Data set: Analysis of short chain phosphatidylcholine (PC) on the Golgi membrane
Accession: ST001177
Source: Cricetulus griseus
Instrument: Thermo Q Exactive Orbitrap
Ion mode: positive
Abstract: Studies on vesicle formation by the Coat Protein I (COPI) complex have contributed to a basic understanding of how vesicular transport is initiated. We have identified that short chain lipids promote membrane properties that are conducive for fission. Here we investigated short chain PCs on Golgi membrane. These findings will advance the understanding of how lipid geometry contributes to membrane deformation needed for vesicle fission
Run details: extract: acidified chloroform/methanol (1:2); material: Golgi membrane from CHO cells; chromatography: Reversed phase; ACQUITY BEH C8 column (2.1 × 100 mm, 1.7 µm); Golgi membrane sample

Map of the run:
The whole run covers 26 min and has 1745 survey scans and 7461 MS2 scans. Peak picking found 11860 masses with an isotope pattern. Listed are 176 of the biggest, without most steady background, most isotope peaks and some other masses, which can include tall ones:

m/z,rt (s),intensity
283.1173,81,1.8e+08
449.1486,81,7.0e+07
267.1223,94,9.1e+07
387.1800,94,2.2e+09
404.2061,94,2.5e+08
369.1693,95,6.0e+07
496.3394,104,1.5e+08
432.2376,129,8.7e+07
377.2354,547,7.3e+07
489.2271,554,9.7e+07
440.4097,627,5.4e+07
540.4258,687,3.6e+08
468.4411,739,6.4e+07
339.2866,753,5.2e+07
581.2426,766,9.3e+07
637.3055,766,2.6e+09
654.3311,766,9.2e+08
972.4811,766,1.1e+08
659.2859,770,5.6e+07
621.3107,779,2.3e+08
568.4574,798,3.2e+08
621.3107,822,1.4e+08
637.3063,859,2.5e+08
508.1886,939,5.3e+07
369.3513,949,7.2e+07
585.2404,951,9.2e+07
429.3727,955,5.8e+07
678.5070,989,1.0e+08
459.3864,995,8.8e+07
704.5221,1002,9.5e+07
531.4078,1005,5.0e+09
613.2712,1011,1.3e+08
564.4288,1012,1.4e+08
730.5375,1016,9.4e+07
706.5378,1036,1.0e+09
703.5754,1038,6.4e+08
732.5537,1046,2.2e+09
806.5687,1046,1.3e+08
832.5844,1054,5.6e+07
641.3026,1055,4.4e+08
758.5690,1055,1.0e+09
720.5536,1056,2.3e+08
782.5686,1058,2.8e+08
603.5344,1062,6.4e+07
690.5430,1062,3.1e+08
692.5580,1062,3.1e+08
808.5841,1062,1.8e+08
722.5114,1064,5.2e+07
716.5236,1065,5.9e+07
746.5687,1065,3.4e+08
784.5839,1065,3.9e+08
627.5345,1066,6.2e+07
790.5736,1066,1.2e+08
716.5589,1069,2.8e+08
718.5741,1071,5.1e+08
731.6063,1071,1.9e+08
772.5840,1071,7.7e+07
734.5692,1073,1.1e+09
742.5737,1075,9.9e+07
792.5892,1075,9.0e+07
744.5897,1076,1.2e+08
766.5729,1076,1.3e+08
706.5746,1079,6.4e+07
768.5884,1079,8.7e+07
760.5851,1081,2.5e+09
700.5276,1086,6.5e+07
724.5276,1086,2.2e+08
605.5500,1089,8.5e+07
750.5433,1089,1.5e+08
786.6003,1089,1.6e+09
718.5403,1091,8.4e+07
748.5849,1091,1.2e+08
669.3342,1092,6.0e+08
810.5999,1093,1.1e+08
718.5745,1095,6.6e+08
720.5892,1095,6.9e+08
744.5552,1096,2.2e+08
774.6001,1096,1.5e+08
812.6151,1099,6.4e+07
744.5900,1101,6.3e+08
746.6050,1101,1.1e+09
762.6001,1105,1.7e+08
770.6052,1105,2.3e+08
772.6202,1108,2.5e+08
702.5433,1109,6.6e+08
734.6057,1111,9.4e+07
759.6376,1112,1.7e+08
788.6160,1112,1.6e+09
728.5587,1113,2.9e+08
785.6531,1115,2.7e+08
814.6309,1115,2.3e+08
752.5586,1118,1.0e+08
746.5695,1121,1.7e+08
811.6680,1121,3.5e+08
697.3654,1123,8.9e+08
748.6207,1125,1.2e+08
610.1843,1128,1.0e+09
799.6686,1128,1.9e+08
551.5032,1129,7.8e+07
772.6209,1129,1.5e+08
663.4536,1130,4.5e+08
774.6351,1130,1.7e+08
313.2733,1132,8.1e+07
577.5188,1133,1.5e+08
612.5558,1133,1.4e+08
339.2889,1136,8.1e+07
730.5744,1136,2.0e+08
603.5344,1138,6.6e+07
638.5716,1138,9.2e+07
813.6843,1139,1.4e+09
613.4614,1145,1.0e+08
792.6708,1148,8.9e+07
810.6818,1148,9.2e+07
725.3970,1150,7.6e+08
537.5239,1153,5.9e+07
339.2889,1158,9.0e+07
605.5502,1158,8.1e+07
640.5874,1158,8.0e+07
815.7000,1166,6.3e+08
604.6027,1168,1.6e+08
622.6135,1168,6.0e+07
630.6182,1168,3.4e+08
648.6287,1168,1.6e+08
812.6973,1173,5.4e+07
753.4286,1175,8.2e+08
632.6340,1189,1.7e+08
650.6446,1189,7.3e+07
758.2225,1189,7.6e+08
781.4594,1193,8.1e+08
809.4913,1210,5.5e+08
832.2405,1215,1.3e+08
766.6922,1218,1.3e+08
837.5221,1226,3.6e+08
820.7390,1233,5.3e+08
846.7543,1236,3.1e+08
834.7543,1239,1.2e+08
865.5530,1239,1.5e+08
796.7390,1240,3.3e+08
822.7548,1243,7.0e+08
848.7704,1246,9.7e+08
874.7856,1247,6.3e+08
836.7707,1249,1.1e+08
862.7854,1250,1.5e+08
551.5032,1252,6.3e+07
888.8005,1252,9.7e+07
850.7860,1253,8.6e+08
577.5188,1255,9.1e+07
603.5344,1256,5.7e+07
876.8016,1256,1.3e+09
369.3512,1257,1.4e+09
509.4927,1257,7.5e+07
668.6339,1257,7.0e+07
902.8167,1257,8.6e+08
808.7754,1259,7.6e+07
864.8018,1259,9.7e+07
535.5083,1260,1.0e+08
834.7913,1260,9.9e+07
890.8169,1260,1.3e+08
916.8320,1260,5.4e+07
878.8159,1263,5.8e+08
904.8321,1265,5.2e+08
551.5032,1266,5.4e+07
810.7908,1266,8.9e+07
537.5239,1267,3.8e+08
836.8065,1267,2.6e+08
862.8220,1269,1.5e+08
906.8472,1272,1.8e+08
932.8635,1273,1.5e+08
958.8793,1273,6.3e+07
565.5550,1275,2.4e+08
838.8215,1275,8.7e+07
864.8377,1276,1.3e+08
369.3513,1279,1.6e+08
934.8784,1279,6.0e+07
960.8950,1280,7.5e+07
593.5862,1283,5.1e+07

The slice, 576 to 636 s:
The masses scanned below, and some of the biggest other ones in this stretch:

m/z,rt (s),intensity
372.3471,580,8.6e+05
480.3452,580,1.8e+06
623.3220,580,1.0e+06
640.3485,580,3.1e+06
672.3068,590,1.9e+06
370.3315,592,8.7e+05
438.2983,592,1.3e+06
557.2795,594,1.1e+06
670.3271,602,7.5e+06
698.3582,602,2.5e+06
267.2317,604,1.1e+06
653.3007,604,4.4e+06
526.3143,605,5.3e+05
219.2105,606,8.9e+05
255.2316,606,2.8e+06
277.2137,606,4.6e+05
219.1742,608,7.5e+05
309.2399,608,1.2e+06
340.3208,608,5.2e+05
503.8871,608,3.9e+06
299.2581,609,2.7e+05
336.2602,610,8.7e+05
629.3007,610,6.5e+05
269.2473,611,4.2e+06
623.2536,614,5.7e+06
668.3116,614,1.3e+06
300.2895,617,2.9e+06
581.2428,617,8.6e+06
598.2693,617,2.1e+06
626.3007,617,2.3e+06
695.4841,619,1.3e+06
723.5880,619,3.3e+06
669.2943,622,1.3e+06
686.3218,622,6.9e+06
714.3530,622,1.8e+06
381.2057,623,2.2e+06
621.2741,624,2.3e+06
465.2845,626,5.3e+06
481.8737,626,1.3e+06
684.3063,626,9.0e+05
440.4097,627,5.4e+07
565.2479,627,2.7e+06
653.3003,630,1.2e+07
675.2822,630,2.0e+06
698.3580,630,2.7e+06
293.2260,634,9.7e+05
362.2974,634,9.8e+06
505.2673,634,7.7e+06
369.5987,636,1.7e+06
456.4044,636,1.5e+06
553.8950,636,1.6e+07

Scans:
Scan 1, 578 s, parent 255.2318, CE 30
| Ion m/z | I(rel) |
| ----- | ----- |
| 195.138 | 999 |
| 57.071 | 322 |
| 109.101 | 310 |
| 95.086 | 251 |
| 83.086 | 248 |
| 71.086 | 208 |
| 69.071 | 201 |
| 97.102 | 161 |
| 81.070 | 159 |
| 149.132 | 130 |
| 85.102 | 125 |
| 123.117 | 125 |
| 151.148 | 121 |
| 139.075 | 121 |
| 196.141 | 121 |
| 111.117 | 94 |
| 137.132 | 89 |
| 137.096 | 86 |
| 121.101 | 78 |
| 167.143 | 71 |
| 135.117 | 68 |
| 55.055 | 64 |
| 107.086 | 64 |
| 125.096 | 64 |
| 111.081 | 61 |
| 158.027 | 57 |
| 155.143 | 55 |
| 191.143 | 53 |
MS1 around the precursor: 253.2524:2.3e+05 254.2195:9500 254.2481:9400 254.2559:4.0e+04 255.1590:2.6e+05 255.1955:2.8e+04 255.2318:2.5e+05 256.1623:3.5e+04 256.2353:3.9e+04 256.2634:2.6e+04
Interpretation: Best ion formula, uncertain: C16H31O2+. This spectrum alone may not be enough to confirm it. The spectrum may be mixed.
Peak assignments: 55.055 = C4H7+; 57.071 = C4H9+; 69.071 = C5H9+; 71.086 = C5H11+; 81.070 = C6H9+; 83.086 = C6H11+; 85.102 = C6H13+; 95.086 = C7H11+; 97.102 = C7H13+; 107.086 = C8H11+; 109.101 = C8H13+; 111.081 = C7H11O+; 111.117 = C8H15+; 121.101 = C9H13+; 125.096 = C8H13O+; 135.117 = C10H15+; 137.096 = C9H13O+; 137.132 = C10H17+; 151.148 = C11H19+; 155.143 = C10H19O+; 167.143 = C11H19O+

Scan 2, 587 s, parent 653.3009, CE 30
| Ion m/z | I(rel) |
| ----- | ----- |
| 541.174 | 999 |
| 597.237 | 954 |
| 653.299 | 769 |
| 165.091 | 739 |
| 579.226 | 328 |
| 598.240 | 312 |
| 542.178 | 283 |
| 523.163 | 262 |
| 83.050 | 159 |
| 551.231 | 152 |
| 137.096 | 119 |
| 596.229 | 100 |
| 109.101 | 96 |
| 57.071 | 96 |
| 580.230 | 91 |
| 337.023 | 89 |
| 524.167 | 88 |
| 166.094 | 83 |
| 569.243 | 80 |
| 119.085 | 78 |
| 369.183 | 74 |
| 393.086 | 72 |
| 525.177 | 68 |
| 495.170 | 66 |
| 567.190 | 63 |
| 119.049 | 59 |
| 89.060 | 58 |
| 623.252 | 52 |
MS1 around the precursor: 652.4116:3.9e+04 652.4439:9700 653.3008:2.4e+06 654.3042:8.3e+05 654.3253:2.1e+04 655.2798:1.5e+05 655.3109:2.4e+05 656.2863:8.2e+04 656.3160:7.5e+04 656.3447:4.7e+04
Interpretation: Low-mass fragments fit 119.085 C9H11+, 109.101 C8H13+, 89.060 C4H9O2+, 83.050 C5H7O+. No formula scored well. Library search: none.

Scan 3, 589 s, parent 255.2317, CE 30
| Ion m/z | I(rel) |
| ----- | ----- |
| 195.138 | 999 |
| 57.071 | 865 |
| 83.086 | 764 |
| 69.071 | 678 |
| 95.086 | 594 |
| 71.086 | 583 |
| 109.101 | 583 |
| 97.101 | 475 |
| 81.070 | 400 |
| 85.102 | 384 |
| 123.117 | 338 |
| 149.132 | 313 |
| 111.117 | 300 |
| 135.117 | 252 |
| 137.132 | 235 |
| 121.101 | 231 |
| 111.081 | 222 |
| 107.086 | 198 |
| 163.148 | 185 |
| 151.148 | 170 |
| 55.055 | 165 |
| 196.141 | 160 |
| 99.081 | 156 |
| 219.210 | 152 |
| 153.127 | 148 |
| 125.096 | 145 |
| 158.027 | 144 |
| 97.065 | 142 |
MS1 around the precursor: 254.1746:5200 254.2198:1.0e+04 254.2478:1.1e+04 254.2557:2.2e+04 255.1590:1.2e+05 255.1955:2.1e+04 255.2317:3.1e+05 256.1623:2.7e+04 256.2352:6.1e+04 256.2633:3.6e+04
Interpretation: Composition C16H31O2+; not identified further. Class: Fatty Acyls.
Peak assignments: 55.055 = C4H7+; 57.071 = C4H9+; 69.071 = C5H9+; 71.086 = C5H11+; 81.070 = C6H9+; 83.086 = C6H11+; 85.102 = C6H13+; 95.086 = C7H11+; 97.065 = C6H9O+; 97.101 = C7H13+; 99.081 = C6H11O+; 107.086 = C8H11+; 109.101 = C8H13+; 111.081 = C7H11O+; 111.117 = C8H15+; 121.101 = C9H13+; 125.096 = C8H13O+; 135.117 = C10H15+; 137.132 = C10H17+; 151.148 = C11H19+; 153.127 = C10H17O+; 219.210 = C16H27+

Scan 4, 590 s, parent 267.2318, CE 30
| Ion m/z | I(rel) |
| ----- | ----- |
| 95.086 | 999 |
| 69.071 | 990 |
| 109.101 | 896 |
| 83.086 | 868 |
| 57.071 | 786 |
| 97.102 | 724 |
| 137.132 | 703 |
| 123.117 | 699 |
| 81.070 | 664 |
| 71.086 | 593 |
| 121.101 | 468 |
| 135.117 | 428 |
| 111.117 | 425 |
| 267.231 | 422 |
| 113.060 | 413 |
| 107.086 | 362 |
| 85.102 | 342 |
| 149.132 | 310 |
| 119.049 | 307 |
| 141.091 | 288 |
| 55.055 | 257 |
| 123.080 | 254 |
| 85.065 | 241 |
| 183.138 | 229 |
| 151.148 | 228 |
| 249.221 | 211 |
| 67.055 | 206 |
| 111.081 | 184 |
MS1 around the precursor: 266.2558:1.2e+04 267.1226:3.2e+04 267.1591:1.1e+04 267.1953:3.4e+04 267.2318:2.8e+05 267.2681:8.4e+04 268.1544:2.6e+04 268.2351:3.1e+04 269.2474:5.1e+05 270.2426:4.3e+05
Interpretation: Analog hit: FA 16:1 | [M+H-H2O]+ | delta +30.0106 | +CH2O. (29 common, 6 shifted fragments) That gives C17H31O2+. The link is tentative.
Peak assignments: 55.055 = C4H7+; 57.071 = C4H9+; 67.055 = C5H7+; 69.071 = C5H9+; 71.086 = C5H11+; 81.070 = C6H9+; 83.086 = C6H11+; 85.065 = C5H9O+; 85.102 = C6H13+; 95.086 = C7H11+; 97.102 = C7H13+; 107.086 = C8H11+; 109.101 = C8H13+; 111.081 = C7H11O+; 111.117 = C8H15+; 113.060 = C6H9O2+; 121.101 = C9H13+; 123.080 = C8H11O+; 135.117 = C10H15+; 137.132 = C10H17+; 141.091 = C8H13O2+; 149.132 = C11H17+; 151.148 = C11H19+; 183.138 = C11H19O2+; 249.221 = C17H29O+; 267.231 = C17H31O2+ (precursor)

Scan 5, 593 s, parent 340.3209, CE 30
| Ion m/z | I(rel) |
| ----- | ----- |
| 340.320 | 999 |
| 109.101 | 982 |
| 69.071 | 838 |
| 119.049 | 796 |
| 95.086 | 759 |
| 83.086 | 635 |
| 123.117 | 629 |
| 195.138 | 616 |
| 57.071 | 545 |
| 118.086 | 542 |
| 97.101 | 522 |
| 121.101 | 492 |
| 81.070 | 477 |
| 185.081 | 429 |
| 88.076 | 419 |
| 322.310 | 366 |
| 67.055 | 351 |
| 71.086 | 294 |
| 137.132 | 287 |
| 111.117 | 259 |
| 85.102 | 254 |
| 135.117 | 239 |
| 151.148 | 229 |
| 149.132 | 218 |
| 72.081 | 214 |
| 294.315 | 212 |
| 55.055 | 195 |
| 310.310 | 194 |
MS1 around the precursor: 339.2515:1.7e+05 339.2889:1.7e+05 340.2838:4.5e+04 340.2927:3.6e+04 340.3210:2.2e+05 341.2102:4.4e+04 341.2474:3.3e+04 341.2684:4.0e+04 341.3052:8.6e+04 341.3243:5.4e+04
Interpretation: Composition C21H42NO2+; not identified further.
Peak assignments: 55.055 = C4H7+; 57.071 = C4H9+; 67.055 = C5H7+; 69.071 = C5H9+; 71.086 = C5H11+; 72.081 = C4H10N+; 81.070 = C6H9+; 83.086 = C6H11+; 85.102 = C6H13+; 88.076 = C4H10NO+; 95.086 = C7H11+; 97.101 = C7H13+; 109.101 = C8H13+; 111.117 = C8H15+; 118.086 = C5H12NO2+; 121.101 = C9H13+; 135.117 = C10H15+; 137.132 = C10H17+; 149.132 = C11H17+; 151.148 = C11H19+; 294.315 = C20H40N+; 310.310 = C20H40NO+; 340.320 = C21H42NO2+ (precursor)

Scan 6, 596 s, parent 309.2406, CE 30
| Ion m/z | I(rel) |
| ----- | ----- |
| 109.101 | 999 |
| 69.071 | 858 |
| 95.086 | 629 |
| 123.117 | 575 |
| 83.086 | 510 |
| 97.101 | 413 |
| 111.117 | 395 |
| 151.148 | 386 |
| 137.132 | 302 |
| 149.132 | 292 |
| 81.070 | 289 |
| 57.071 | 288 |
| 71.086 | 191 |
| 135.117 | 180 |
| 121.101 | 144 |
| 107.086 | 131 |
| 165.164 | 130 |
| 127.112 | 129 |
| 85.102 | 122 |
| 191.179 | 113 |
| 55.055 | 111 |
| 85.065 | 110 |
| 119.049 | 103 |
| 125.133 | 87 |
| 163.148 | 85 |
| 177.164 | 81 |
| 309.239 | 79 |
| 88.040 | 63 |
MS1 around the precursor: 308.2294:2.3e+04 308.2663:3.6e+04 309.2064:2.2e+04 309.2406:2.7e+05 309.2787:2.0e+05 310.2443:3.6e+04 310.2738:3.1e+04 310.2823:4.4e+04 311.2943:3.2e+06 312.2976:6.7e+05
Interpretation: Composition C19H33O3+; not identified further.
Peak assignments: 55.055 = C4H7+; 57.071 = C4H9+; 69.071 = C5H9+; 71.086 = C5H11+; 81.070 = C6H9+; 83.086 = C6H11+; 85.065 = C5H9O+; 85.102 = C6H13+; 95.086 = C7H11+; 97.101 = C7H13+; 107.086 = C8H11+; 109.101 = C8H13+; 111.117 = C8H15+; 119.049 = C8H7O+; 121.101 = C9H13+; 125.133 = C9H17+; 127.112 = C8H15O+; 135.117 = C10H15+; 137.132 = C10H17+; 149.132 = C11H17+; 151.148 = C11H19+; 163.148 = C12H19+; 165.164 = C12H21+; 177.164 = C13H21+; 191.179 = C14H23+

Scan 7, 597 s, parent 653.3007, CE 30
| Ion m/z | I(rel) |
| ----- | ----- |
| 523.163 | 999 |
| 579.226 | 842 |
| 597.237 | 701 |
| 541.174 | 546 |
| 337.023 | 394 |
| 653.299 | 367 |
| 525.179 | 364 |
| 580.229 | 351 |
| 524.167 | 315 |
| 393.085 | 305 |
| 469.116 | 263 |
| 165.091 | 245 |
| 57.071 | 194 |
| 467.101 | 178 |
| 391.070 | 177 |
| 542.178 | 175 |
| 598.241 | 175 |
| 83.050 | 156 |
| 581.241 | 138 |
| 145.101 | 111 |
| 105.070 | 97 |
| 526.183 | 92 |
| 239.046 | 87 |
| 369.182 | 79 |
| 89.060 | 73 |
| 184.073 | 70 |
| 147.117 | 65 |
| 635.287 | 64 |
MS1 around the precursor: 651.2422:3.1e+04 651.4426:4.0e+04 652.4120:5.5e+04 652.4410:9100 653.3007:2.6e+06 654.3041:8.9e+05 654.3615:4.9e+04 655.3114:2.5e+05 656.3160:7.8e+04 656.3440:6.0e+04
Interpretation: Low-mass fragments fit 147.117 C11H15+, 145.101 C11H13+, 105.070 C8H9+, 89.060 C4H9O2+, 83.050 C5H7O+. No formula scored well. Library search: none.

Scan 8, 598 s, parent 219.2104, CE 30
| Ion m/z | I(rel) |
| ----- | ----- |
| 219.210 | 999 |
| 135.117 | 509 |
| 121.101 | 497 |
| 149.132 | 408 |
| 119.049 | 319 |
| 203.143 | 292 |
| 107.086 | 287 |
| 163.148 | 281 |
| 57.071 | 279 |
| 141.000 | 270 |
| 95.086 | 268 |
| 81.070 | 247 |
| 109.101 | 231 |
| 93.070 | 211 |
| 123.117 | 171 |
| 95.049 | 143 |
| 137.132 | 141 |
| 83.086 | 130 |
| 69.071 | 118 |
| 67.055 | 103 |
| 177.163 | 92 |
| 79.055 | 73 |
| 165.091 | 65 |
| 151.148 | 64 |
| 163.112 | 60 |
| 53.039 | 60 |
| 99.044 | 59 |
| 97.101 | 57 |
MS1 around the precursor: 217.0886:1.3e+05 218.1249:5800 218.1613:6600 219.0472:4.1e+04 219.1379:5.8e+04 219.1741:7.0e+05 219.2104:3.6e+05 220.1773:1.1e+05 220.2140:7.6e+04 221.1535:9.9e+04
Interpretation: This mass peaks at the same time as that of scan 1, and together they fit one molecule, C16H30O2, as [M+H]+ there and [M+H-2H2O]+ here. That would make the ion C16H27+.
Peak assignments: 53.039 = C4H5+; 57.071 = C4H9+; 67.055 = C5H7+; 69.071 = C5H9+; 79.055 = C6H7+; 81.070 = C6H9+; 83.086 = C6H11+; 93.070 = C7H9+; 95.086 = C7H11+; 97.101 = C7H13+; 107.086 = C8H11+; 109.101 = C8H13+; 121.101 = C9H13+; 135.117 = C10H15+; 137.132 = C10H17+; 149.132 = C11H17+; 151.148 = C11H19+; 163.148 = C12H19+; 177.163 = C13H21+; 219.210 = C16H27+ (precursor)

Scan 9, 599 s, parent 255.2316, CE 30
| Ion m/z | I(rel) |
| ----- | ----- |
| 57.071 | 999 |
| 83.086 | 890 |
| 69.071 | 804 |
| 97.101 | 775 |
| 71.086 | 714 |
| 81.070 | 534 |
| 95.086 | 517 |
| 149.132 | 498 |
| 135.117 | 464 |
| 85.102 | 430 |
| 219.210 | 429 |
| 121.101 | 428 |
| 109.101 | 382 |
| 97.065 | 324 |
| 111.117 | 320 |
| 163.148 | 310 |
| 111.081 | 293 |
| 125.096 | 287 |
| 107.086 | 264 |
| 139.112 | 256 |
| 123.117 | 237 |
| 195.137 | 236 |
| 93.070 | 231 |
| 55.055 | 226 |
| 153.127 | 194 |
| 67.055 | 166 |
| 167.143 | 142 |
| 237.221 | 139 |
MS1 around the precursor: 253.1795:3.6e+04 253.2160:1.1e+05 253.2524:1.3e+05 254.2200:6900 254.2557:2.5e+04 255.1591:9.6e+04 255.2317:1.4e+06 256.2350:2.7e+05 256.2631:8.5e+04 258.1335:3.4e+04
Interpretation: Composition C16H31O2+; not identified further. Class: Fatty Acyls.
Peak assignments: 55.055 = C4H7+; 57.071 = C4H9+; 67.055 = C5H7+; 69.071 = C5H9+; 71.086 = C5H11+; 81.070 = C6H9+; 83.086 = C6H11+; 85.102 = C6H13+; 93.070 = C7H9+; 95.086 = C7H11+; 97.065 = C6H9O+; 97.101 = C7H13+; 107.086 = C8H11+; 109.101 = C8H13+; 111.081 = C7H11O+; 111.117 = C8H15+; 121.101 = C9H13+; 125.096 = C8H13O+; 135.117 = C10H15+; 139.112 = C9H15O+; 153.127 = C10H17O+; 167.143 = C11H19O+; 219.210 = C16H27+

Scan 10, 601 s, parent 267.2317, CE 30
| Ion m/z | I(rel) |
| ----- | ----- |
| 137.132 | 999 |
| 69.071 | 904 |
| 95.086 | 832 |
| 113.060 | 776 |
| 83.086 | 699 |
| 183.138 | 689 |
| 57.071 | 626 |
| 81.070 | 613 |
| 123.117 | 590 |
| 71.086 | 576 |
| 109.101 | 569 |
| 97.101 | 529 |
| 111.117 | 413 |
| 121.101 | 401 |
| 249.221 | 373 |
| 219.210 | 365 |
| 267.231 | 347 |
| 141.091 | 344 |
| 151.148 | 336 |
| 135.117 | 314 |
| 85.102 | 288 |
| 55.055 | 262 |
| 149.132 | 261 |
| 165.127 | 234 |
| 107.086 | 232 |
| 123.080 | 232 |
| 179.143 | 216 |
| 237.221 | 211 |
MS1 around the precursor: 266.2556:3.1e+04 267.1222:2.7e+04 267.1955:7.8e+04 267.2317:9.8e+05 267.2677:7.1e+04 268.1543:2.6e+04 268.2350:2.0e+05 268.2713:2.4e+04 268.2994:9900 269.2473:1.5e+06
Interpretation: Composition C17H31O2+; not identified further.
Peak assignments: 55.055 = C4H7+; 57.071 = C4H9+; 69.071 = C5H9+; 71.086 = C5H11+; 81.070 = C6H9+; 83.086 = C6H11+; 85.102 = C6H13+; 95.086 = C7H11+; 97.101 = C7H13+; 107.086 = C8H11+; 109.101 = C8H13+; 111.117 = C8H15+; 113.060 = C6H9O2+; 121.101 = C9H13+; 123.080 = C8H11O+; 135.117 = C10H15+; 137.132 = C10H17+; 141.091 = C8H13O2+; 149.132 = C11H17+; 151.148 = C11H19+; 165.127 = C11H17O+; 179.143 = C12H19O+; 183.138 = C11H19O2+; 219.210 = C16H27+; 249.221 = C17H29O+; 267.231 = C17H31O2+ (precursor)

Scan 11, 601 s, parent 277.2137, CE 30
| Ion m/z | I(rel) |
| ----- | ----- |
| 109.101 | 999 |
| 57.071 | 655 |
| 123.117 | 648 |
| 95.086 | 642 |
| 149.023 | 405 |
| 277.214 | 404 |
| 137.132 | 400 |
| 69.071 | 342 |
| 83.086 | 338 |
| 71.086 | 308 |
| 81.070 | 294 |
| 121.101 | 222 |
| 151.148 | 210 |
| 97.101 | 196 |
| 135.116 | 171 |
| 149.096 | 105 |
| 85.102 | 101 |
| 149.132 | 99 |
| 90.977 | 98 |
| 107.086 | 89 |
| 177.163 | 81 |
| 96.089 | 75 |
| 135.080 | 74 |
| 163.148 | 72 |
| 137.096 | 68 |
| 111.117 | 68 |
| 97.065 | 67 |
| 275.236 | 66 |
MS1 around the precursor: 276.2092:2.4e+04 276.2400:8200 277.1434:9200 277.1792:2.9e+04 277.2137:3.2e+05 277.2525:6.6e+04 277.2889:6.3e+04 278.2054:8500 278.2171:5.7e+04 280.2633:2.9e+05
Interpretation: This mass peaks at the same time as that of scan 1, and together they fit one molecule, C16H30O2, as [M+H]+ there and [M+Na]+ here. So this ion is probably C16H30NaO2+.
Peak assignments: 57.071 = C4H9+; 69.071 = C5H9+; 71.086 = C5H11+; 81.070 = C6H9+; 83.086 = C6H11+; 85.102 = C6H13+; 95.086 = C7H11+; 97.065 = C6H9O+; 97.101 = C7H13+; 107.086 = C8H11+; 109.101 = C8H13+; 111.117 = C8H15+; 121.101 = C9H13+; 135.116 = C10H15+; 137.096 = C9H13O+; 137.132 = C10H17+; 149.132 = C11H17+; 151.148 = C11H19+; 163.148 = C12H19+; 177.163 = C13H21+; 277.214 = C16H30NaO2+ (precursor)

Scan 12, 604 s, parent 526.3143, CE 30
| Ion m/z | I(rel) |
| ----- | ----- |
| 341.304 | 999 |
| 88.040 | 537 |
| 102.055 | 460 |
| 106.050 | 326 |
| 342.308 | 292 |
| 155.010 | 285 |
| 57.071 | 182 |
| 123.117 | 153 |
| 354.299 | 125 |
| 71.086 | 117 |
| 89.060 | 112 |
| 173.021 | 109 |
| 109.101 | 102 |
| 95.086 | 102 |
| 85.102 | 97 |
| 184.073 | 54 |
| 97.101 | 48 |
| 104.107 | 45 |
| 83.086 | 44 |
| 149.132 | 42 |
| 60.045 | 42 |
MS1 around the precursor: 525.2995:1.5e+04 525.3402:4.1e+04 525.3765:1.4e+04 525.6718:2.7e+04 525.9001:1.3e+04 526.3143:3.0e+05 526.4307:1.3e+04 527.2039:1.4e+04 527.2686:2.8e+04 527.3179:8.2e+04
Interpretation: Composition C24H49NO9P+; not identified further. Class: Glycerophospholipids.
Peak assignments: 57.071 = C4H9+; 60.045 = C2H6NO+; 71.086 = C5H11+; 83.086 = C6H11+; 85.102 = C6H13+; 88.040 = C3H6NO2+; 89.060 = C4H9O2+; 95.086 = C7H11+; 97.101 = C7H13+; 102.055 = C4H8NO2+; 104.107 = C5H14NO+; 106.050 = C3H8NO3+; 109.101 = C8H13+; 149.132 = C11H17+; 155.010 = C3H8O5P+; 173.021 = C3H10O6P+; 184.073 = C5H15NO4P+

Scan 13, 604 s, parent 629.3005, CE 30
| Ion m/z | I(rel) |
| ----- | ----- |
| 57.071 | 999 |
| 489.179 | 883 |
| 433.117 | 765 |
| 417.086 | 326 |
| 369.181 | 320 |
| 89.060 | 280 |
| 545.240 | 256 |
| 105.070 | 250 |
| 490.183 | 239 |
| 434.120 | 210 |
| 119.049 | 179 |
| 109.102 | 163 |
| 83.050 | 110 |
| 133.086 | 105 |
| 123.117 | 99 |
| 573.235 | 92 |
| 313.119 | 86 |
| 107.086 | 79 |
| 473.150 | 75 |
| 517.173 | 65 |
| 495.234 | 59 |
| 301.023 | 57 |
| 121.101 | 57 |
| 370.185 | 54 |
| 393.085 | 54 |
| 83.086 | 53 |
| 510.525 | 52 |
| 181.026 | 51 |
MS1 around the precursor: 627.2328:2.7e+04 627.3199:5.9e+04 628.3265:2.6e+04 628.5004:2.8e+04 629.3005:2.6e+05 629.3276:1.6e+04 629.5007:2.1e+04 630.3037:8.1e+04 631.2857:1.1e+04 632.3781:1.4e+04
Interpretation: Low-mass fragments fit 133.086 C6H13O3+, 121.101 C9H13+, 109.102 C8H13+, 107.086 C8H11+, 105.070 C8H9+, 89.060 C4H9O2+, 83.086 C6H11+, 83.050 C5H7O+. No formula scored well. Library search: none.

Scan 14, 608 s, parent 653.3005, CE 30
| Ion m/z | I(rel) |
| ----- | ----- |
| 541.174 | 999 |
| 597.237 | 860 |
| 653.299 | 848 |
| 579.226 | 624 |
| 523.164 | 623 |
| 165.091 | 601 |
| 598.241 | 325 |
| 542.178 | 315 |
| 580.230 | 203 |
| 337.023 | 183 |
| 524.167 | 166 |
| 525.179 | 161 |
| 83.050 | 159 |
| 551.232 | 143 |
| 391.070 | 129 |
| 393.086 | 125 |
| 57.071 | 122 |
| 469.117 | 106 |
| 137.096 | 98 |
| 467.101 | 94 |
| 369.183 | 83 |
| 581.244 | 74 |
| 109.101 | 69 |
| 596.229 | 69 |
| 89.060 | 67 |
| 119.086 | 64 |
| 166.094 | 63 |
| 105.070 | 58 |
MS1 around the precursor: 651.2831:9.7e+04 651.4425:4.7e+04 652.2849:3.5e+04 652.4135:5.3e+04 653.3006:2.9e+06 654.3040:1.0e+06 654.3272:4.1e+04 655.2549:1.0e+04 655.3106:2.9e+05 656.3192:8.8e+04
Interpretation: Low-mass fragments fit 119.086 C9H11+, 109.101 C8H13+, 105.070 C8H9+, 89.060 C4H9O2+, 83.050 C5H7O+. No formula scored well. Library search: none.

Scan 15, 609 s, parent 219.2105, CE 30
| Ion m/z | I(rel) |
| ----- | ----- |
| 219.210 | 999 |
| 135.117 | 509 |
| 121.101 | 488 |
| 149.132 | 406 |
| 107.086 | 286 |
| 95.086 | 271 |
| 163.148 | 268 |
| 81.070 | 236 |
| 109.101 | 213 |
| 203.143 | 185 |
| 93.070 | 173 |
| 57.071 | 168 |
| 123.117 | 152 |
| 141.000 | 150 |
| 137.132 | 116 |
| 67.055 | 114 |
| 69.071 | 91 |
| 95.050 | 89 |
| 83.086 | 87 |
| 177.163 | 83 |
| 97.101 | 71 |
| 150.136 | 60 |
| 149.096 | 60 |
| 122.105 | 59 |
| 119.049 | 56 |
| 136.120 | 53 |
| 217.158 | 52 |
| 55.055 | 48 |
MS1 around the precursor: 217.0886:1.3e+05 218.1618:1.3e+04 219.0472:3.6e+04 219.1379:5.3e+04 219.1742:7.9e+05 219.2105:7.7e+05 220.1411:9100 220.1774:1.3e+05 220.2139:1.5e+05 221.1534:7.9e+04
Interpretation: This mass peaks at the same time as that of scan 1, and together they fit one molecule, C16H30O2, as [M+H]+ there and [M+H-2H2O]+ here. So this ion is probably C16H27+.
Peak assignments: 55.055 = C4H7+; 57.071 = C4H9+; 67.055 = C5H7+; 69.071 = C5H9+; 81.070 = C6H9+; 83.086 = C6H11+; 93.070 = C7H9+; 95.086 = C7H11+; 97.101 = C7H13+; 107.086 = C8H11+; 109.101 = C8H13+; 121.101 = C9H13+; 135.117 = C10H15+; 137.132 = C10H17+; 149.132 = C11H17+; 163.148 = C12H19+; 177.163 = C13H21+; 219.210 = C16H27+ (precursor)

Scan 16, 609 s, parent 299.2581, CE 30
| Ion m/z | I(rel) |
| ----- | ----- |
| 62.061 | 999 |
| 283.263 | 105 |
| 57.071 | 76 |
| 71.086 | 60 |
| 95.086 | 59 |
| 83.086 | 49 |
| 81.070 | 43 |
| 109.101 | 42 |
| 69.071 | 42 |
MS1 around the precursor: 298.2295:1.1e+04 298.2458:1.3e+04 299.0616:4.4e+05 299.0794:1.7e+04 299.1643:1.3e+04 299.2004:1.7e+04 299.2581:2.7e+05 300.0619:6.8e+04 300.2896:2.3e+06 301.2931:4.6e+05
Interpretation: Best ion formula, uncertain: C18H35O3+. This ion alone may not settle the call. Some main peaks are unassigned, so the spectrum may be mixed. The spectrum may be mixed.

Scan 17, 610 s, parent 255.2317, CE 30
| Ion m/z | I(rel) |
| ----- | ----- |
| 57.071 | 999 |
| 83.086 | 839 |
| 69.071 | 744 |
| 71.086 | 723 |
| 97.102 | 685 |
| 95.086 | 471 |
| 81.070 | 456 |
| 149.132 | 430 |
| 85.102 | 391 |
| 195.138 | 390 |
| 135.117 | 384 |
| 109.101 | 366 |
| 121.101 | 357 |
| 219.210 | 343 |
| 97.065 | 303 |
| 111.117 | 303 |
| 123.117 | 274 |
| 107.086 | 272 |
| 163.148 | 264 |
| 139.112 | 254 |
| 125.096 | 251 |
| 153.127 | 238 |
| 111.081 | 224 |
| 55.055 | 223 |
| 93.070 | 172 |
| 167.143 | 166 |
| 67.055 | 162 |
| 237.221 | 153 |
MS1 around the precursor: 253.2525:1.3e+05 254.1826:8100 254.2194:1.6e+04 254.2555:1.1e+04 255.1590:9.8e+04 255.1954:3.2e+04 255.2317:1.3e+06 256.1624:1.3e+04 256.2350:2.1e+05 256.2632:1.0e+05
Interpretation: Composition C16H31O2+; not identified further. Class: Fatty Acyls.
Peak assignments: 55.055 = C4H7+; 57.071 = C4H9+; 67.055 = C5H7+; 69.071 = C5H9+; 71.086 = C5H11+; 81.070 = C6H9+; 83.086 = C6H11+; 85.102 = C6H13+; 93.070 = C7H9+; 95.086 = C7H11+; 97.065 = C6H9O+; 97.102 = C7H13+; 107.086 = C8H11+; 109.101 = C8H13+; 111.081 = C7H11O+; 111.117 = C8H15+; 121.101 = C9H13+; 125.096 = C8H13O+; 135.117 = C10H15+; 139.112 = C9H15O+; 153.127 = C10H17O+; 167.143 = C11H19O+; 219.210 = C16H27+

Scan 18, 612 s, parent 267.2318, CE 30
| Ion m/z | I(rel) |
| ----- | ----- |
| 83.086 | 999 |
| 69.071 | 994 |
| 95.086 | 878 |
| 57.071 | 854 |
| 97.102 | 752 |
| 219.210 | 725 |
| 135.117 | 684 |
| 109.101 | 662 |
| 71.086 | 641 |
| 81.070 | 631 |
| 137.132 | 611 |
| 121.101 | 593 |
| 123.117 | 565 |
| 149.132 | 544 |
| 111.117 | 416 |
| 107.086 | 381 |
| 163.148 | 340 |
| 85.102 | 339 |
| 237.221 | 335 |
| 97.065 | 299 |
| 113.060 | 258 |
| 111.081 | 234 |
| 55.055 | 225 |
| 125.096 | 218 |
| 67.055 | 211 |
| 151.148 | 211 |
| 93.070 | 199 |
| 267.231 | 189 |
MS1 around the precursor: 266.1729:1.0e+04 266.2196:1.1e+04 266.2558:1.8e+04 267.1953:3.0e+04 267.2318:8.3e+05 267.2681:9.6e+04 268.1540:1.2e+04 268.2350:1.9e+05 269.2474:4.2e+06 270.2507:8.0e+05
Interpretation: Level 3: related to FA 16:1, with +C (+12.0000 Da). (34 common, 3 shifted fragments) So [M+H]+ of C17H30O2. Treat the relationship as a lead only.
Peak assignments: 55.055 = C4H7+; 57.071 = C4H9+; 67.055 = C5H7+; 69.071 = C5H9+; 71.086 = C5H11+; 81.070 = C6H9+; 83.086 = C6H11+; 85.102 = C6H13+; 93.070 = C7H9+; 95.086 = C7H11+; 97.065 = C6H9O+; 97.102 = C7H13+; 107.086 = C8H11+; 109.101 = C8H13+; 111.081 = C7H11O+; 111.117 = C8H15+; 121.101 = C9H13+; 125.096 = C8H13O+; 135.117 = C10H15+; 137.132 = C10H17+; 149.132 = C11H17+; 151.148 = C11H19+; 163.148 = C12H19+; 219.210 = C16H27+; 267.231 = C17H31O2+ (precursor)

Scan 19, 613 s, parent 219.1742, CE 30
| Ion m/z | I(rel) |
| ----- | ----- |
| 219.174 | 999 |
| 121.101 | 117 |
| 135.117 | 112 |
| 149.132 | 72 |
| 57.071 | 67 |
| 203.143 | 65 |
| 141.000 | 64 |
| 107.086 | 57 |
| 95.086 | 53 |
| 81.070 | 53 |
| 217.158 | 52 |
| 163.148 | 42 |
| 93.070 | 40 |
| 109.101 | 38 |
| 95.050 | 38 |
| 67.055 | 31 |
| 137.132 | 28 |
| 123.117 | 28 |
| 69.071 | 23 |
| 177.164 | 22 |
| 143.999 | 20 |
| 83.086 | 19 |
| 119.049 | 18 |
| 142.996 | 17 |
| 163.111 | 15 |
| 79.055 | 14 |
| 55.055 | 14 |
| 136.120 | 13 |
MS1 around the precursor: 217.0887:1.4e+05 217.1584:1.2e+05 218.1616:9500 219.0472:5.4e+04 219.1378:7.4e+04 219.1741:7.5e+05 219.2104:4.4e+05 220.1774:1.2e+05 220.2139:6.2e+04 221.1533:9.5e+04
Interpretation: C15H23O+; most likely C15H22O as [M+H]+. No structure assigned.
Candidates for C15H22O [M+H]+, with the chance of each: 3,5-Di-tert-butylbenzaldehyde, CC(C)(C)c1cc(C=O)cc(C(C)(C)C)c1: 0.16; none of these: 0.84
Peak assignments: 55.055 = C4H7+; 57.071 = C4H9+; 67.055 = C5H7+; 69.071 = C5H9+; 79.055 = C6H7+; 81.070 = C6H9+; 83.086 = C6H11+; 93.070 = C7H9+; 95.050 = C6H7O+; 95.086 = C7H11+; 107.086 = C8H11+; 109.101 = C8H13+; 119.049 = C8H7O+; 121.101 = C9H13+; 135.117 = C10H15+; 137.132 = C10H17+; 149.132 = C11H17+; 163.111 = C11H15O+; 163.148 = C12H19+; 177.164 = C13H21+; 203.143 = C14H19O+; 219.174 = C15H23O+ (precursor)

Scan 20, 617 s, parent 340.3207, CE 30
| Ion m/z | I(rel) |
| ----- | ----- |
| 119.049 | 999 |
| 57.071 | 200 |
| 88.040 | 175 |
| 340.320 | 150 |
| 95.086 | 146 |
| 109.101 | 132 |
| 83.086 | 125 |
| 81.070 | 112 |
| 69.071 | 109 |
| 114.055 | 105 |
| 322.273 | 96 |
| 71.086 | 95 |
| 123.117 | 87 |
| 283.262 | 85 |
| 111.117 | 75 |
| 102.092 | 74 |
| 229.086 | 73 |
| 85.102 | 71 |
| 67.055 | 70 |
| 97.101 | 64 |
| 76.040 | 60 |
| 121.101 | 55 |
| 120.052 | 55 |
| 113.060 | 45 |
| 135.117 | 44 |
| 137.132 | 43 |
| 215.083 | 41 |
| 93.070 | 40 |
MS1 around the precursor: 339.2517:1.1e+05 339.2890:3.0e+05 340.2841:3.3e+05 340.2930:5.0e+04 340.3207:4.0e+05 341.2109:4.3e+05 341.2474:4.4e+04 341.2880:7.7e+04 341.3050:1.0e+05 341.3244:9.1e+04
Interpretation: Composition C21H42NO2+; not identified further. The spectrum may be mixed.
Peak assignments: 57.071 = C4H9+; 67.055 = C5H7+; 69.071 = C5H9+; 71.086 = C5H11+; 76.040 = C2H6NO2+; 81.070 = C6H9+; 83.086 = C6H11+; 85.102 = C6H13+; 88.040 = C3H6NO2+; 93.070 = C7H9+; 95.086 = C7H11+; 97.101 = C7H13+; 102.092 = C5H12NO+; 109.101 = C8H13+; 111.117 = C8H15+; 113.060 = C6H9O2+; 114.055 = C5H8NO2+; 121.101 = C9H13+; 135.117 = C10H15+; 137.132 = C10H17+; 340.320 = C21H42NO2+ (precursor)

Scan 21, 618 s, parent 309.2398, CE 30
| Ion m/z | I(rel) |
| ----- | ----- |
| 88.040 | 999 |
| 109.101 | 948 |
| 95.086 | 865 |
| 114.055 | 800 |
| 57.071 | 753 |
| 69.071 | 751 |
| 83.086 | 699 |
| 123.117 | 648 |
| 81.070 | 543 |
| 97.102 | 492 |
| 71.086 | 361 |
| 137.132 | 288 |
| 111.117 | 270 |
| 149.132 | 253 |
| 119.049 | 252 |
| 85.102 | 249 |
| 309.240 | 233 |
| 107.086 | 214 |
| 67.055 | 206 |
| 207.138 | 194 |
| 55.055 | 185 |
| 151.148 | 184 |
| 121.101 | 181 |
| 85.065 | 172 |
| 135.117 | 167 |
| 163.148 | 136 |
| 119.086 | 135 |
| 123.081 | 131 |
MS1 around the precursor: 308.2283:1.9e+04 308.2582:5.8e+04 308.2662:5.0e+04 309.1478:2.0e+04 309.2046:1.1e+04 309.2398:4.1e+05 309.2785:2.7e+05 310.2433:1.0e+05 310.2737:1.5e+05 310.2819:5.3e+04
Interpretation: Low-mass fragments fit 111.117 C8H15+, 109.101 C8H13+, 107.086 C8H11+, 97.102 C7H13+, 95.086 C7H11+, 88.040 C3H6NO2+, 85.102 C6H13+, 85.065 C5H9O+, 83.086 C6H11+, 81.070 C6H9+, 71.086 C5H11+, 69.071 C5H9+, 67.055 C5H7+. No formula scored well. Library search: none.

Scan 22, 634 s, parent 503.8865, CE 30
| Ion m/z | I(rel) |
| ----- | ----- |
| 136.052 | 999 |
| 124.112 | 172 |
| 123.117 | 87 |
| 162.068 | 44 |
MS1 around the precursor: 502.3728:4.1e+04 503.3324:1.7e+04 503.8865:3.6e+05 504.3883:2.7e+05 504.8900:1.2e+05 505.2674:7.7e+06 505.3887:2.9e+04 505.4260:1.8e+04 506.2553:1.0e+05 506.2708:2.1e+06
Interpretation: Low-mass fragments fit 124.112 C8H14N+. No formula scored well. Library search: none.

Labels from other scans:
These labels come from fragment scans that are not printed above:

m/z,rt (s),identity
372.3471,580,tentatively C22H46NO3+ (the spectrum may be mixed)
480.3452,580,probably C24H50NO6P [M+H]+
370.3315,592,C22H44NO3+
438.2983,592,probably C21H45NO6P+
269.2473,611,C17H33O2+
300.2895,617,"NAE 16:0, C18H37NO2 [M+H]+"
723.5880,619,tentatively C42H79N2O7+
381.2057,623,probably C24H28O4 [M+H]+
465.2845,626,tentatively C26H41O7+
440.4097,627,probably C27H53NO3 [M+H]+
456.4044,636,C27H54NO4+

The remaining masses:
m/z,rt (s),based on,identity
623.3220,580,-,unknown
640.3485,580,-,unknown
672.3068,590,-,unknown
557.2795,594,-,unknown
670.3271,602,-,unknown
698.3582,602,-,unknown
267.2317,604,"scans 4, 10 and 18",probably C17H30O2 [M+H]+
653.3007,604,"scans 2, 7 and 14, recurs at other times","unknown (perhaps background, or a peak's tail)"
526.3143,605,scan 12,C24H49NO9P+
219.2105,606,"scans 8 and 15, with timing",probably [M+H-2H2O]+ of the molecule that gives 255.2316 (tentatively C16H30O2)
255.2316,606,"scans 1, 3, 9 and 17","tentatively C16H31O2+ (the spectrum may be mixed), which with 277.2137 and 219.2105 fits [M+H]+ of C16H30O2"
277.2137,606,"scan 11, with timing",probably [M+Na]+ of the molecule that gives 255.2316 (tentatively C16H30O2)
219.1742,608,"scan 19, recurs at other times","probably C15H22O [M+H]+ (perhaps background, or a peak's tail)"
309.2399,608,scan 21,unknown
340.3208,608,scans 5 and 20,C21H42NO2+
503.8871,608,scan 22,unknown
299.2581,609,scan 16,tentatively C18H35O3+ (the spectrum may be mixed)
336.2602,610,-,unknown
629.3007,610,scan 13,unknown
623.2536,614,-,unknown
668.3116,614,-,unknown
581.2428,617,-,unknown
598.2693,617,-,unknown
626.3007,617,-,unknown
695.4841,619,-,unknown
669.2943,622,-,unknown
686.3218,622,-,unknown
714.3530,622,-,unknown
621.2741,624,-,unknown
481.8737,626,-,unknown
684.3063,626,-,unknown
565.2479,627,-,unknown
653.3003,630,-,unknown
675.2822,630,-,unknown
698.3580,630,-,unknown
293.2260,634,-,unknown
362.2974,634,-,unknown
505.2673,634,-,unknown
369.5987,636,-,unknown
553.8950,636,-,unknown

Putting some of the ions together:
- At 606 s, 3 masses probably come from one molecule, C16H30O2: 255.2316 [M+H]+, 277.2137 [M+Na]+ and 219.2105 [M+H-2H2O]+.